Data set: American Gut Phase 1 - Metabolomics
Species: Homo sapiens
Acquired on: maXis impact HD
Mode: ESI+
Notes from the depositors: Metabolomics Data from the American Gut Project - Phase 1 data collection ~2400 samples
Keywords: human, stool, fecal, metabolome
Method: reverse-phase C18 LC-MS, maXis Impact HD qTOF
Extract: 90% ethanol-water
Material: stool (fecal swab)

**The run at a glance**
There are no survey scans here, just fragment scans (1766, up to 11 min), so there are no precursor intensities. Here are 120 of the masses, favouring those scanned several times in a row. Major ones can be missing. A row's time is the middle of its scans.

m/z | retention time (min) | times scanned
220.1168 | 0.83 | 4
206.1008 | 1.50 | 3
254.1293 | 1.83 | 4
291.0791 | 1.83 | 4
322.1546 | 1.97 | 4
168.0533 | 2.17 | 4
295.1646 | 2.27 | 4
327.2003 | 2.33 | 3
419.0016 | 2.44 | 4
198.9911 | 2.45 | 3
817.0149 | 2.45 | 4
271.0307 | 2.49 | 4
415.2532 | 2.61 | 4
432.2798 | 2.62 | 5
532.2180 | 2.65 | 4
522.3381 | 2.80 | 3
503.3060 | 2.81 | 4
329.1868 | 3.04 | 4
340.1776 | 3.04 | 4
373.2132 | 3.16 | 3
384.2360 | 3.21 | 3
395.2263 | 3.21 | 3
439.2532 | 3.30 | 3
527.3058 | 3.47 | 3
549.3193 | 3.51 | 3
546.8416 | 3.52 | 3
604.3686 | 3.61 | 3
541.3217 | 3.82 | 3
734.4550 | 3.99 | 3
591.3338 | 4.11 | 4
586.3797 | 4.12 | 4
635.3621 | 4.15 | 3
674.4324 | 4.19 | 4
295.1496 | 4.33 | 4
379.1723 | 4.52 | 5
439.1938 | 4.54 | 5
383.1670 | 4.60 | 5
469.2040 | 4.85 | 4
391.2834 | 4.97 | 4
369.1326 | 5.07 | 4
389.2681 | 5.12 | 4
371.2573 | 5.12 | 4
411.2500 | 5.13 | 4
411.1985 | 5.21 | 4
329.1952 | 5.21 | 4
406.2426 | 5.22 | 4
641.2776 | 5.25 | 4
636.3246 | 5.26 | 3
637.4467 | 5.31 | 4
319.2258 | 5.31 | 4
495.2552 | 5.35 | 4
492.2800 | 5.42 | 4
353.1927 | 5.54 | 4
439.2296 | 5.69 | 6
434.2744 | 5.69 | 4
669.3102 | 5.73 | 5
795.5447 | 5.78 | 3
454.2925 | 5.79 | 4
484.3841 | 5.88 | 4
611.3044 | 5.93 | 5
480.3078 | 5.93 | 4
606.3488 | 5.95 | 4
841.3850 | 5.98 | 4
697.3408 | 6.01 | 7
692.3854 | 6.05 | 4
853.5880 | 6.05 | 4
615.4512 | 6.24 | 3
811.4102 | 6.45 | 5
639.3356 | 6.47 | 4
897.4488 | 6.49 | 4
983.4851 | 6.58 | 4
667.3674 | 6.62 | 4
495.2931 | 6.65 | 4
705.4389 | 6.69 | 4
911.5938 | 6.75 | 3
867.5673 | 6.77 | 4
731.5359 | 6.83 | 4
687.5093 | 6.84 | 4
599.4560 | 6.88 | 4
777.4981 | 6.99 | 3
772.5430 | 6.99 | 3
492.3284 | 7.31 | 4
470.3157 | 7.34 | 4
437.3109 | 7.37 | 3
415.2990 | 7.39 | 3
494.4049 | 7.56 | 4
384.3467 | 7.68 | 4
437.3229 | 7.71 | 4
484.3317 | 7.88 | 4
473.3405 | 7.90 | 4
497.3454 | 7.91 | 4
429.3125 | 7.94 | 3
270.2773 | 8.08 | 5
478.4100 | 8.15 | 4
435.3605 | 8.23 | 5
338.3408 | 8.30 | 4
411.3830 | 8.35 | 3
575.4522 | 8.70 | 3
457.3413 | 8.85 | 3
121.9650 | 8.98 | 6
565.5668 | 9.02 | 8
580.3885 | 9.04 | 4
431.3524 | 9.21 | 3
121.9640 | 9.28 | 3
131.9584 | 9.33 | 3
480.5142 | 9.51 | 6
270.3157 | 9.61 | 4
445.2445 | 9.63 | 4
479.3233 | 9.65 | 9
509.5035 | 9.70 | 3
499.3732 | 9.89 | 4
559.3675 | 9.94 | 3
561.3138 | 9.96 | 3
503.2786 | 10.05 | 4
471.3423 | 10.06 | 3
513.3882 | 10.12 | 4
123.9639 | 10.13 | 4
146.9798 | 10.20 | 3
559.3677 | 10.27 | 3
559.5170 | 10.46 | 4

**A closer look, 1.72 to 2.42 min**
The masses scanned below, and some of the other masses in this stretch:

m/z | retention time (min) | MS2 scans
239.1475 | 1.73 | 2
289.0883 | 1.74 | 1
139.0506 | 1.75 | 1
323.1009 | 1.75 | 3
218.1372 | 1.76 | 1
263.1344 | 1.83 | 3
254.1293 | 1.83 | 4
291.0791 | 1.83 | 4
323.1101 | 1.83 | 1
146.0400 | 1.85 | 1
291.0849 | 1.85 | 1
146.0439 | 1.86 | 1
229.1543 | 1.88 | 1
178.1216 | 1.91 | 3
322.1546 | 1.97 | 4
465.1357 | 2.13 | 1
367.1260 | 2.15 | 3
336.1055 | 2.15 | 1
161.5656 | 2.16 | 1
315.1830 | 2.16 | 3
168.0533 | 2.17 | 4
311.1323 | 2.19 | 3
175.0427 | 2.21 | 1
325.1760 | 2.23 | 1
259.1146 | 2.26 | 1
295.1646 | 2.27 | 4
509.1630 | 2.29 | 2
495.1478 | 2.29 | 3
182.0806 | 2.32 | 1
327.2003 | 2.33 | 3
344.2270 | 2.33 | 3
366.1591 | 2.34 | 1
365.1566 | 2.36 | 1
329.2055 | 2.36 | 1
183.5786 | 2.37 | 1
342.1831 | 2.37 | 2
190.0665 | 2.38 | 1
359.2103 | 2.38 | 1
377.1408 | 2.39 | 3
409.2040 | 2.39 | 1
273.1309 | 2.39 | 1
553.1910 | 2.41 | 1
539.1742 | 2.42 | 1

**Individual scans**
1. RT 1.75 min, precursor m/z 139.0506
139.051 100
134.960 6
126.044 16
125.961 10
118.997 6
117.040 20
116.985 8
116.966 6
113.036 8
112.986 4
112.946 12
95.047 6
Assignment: Tentative composition C6H7N2O2+. A better scan would help confirm this.

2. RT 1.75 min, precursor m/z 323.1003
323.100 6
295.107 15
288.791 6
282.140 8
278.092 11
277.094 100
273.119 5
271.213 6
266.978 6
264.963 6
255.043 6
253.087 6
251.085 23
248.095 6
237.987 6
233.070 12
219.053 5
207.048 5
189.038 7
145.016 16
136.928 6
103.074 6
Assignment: Tentative composition C18H15N2O4+. A better scan would help confirm this.

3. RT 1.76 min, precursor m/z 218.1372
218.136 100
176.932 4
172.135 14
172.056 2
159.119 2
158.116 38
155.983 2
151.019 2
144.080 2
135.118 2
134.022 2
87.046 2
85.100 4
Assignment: Neutral losses: C2H4O2 to 158.116. Small ions: 85.100 C6H13+.

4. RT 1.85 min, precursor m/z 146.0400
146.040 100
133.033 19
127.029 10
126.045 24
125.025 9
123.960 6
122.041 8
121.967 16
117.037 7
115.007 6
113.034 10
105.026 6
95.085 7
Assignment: Not annotated.

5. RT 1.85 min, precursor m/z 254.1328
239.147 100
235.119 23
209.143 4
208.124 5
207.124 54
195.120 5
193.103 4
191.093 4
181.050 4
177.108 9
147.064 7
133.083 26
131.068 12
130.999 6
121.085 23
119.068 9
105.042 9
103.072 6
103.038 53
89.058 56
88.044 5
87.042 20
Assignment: Probably not a sample metabolite as such: magnesium adduct ion, MgC8H21N3O3Na+.

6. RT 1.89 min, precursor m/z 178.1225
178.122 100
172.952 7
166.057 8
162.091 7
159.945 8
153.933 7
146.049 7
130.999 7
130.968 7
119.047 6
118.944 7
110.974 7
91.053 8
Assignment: Ion C11H16NO+, likely [M+H]+ of C11H15NO; structure open.

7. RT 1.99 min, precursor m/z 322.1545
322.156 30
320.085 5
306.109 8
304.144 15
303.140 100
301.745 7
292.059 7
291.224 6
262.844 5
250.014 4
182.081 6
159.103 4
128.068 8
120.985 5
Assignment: Tentative composition C19H20N3O2+.

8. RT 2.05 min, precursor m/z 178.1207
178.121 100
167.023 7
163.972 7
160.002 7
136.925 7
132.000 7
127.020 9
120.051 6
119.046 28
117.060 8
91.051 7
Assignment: Tentative composition C9H17NNaO+. A better scan would help confirm this.

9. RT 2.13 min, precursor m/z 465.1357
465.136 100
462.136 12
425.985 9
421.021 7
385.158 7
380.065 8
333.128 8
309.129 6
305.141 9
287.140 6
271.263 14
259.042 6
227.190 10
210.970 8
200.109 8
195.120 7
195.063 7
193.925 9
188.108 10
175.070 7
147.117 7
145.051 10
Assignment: Tentative composition C20H26NaO11+. A better scan would help confirm this.

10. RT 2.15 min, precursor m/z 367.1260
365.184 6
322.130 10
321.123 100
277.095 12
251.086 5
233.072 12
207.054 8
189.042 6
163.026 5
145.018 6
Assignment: Tentative composition C18H18F3N2O3+. A better scan would help confirm this.

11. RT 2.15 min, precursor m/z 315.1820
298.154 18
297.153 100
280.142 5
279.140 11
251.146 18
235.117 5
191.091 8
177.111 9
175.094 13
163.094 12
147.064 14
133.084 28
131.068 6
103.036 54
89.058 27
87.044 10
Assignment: Probably not a sample metabolite as such: magnesium adduct ion, MgC15H31O3S+.

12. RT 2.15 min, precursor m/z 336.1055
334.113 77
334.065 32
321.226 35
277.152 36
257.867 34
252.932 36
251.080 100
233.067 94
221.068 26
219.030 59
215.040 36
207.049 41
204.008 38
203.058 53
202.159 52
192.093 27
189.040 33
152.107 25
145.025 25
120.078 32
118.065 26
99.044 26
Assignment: Small ions: 152.107 C9H14NO+, 118.065 C8H8N+, 99.044 C5H7O2+.

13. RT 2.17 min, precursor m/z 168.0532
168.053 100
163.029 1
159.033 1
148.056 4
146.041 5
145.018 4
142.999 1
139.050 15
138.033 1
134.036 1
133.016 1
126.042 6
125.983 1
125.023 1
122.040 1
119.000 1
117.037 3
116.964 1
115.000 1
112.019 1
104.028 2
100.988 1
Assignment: Neutral losses: C2H2O to 126.042. Small ions: 125.023 C6H5O3+.

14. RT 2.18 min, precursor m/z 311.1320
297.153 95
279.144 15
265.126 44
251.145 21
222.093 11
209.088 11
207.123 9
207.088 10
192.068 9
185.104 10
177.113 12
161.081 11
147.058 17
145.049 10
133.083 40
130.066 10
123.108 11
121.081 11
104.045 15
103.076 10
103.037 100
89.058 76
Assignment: Tentative composition C12H23O9+. A better scan would help confirm this. Much of the strong signal is not assigned to this ion.

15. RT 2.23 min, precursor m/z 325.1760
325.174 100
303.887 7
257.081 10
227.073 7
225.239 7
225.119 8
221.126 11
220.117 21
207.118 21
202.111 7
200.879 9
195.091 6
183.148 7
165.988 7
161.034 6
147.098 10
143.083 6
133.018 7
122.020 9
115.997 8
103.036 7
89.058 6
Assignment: Tentative composition C16H25N2O5+. A better scan would help confirm this.

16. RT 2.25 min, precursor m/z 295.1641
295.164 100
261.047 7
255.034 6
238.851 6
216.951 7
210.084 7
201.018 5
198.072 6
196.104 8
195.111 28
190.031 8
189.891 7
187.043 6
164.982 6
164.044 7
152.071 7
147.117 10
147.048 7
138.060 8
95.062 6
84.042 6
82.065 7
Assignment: Composition C15H23N2O4+; not identified further. A better scan would help confirm this.

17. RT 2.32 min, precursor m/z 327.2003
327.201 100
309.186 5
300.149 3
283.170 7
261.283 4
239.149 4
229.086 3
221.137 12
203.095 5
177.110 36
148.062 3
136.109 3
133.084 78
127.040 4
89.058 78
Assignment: Composition C14H31O8+; not identified further. A better scan would help confirm this. Much of the strong signal is not assigned to this ion.

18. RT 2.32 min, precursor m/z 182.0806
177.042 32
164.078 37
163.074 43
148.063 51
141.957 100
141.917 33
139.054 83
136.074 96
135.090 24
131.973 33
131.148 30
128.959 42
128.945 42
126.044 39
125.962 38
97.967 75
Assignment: Composition C9H12NO3+; not identified further. A better scan would help confirm this. Much of the strong signal is not assigned to this ion.

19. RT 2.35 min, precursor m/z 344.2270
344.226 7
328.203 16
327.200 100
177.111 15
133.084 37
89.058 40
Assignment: [M+NH4]+ of C14H30O8, probably heptaethylene glycol, OCCOCCOCCOCCOCCOCCOCCO. Likely class: Organooxygen compounds. A better scan would help confirm this.
Ranked candidates for C14H30O8 [M+NH4]+:
heptaethylene glycol, OCCOCCOCCOCCOCCOCCOCCO 89%
something else 11%
Annotated peaks:
344.226 C14H34NO8+ (precursor)
327.200 C14H31O8+ (loss of NH3)
177.111 C8H17O4+ (*CCOCCOCCOCCO)

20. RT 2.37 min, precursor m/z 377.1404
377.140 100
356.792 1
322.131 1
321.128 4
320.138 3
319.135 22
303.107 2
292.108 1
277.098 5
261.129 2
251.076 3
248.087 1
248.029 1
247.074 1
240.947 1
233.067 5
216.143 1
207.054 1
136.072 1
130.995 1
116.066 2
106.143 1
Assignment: Tentative composition C14H26NaO10+. A better scan would help confirm this.
Annotated peaks:
377.140 C14H26NaO10+ (precursor)
319.135 C12H24NaO8+ (loss of C2H2O2)
303.107 C13H19O8+
261.129 C10H22NaO6+
251.076 C9H15O8+
130.995 C2H4NaO5+

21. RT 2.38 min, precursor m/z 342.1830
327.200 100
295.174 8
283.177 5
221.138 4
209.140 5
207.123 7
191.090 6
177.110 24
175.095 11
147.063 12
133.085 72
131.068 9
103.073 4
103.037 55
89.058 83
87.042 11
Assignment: Probably not a sample metabolite as such: magnesium adduct ion, MgC18H28N3S+.

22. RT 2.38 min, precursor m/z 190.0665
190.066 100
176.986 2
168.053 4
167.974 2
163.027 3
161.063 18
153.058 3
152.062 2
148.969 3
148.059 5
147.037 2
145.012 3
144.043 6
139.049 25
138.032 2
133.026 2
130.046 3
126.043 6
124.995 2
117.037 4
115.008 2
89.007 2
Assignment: Neutral losses: C2H4O2 to 130.046.

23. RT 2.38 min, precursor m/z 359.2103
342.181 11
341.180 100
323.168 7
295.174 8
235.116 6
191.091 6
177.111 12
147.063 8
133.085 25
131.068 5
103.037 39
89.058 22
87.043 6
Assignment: Probably not a sample metabolite as such: magnesium adduct ion, MgC17H35O4S+.

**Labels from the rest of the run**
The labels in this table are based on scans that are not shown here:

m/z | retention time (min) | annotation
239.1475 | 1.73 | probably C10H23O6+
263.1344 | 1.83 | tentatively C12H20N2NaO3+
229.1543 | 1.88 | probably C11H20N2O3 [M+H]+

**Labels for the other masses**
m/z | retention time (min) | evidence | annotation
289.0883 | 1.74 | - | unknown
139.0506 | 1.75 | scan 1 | tentatively C6H7N2O2+
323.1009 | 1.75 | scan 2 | tentatively C18H15N2O4+
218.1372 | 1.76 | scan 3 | unknown
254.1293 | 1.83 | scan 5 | probably a magnesium adduct ion
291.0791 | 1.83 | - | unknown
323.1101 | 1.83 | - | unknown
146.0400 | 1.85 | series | probably an ethoxylated polymer, one of a series 44.026 Da apart in neutral mass
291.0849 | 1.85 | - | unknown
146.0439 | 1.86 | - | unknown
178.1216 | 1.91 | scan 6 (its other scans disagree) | probably C11H15NO [M+H]+
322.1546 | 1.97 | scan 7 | tentatively C19H20N3O2+
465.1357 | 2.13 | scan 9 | tentatively C20H26NaO11+
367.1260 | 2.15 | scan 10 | tentatively C18H18F3N2O3+
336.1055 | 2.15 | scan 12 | unknown
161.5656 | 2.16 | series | probably an ethoxylated polymer, one of a series 44.026 Da apart in neutral mass
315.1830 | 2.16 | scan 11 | probably a magnesium adduct ion, in a PEG-type series, so probably a contaminant
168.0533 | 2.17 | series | probably an ethoxylated polymer, one of a series 44.026 Da apart in neutral mass
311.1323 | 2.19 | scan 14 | tentatively C12H23O9+ (the spectrum may be mixed)
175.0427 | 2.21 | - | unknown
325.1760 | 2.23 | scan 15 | tentatively C16H25N2O5+
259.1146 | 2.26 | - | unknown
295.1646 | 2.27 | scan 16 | probably C15H23N2O4+
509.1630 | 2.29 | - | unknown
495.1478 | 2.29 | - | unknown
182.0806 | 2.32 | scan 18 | probably C9H12NO3+ (the spectrum may be mixed)
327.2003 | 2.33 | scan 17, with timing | probably [M+H]+ of the molecule that gives 344.2270 (likely heptaethylene glycol), usually a lab contaminant
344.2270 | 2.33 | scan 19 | likely heptaethylene glycol, C14H30O8 [M+NH4]+, usually a lab contaminant
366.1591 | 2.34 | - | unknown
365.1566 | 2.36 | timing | probably [M+K]+ of the molecule that gives 344.2270 (likely heptaethylene glycol), usually a lab contaminant
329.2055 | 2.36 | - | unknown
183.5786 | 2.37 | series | probably an ethoxylated polymer, one of a series 44.026 Da apart in neutral mass
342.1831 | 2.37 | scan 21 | probably a magnesium adduct ion, in a PEG-type series, so probably a contaminant
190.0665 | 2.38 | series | probably an ethoxylated polymer, one of a series 44.026 Da apart in neutral mass
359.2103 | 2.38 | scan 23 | probably a magnesium adduct ion, in a PEG-type series, so probably a contaminant
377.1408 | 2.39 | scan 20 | tentatively C14H26NaO10+
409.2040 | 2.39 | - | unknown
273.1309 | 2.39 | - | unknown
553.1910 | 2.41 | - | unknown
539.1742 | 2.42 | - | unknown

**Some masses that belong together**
- At 2.33 min, 3 masses probably come from one molecule, likely heptaethylene glycol (C14H30O8), usually a lab contaminant: 344.2270 [M+NH4]+, 327.2003 [M+H]+ and 365.1566 [M+K]+.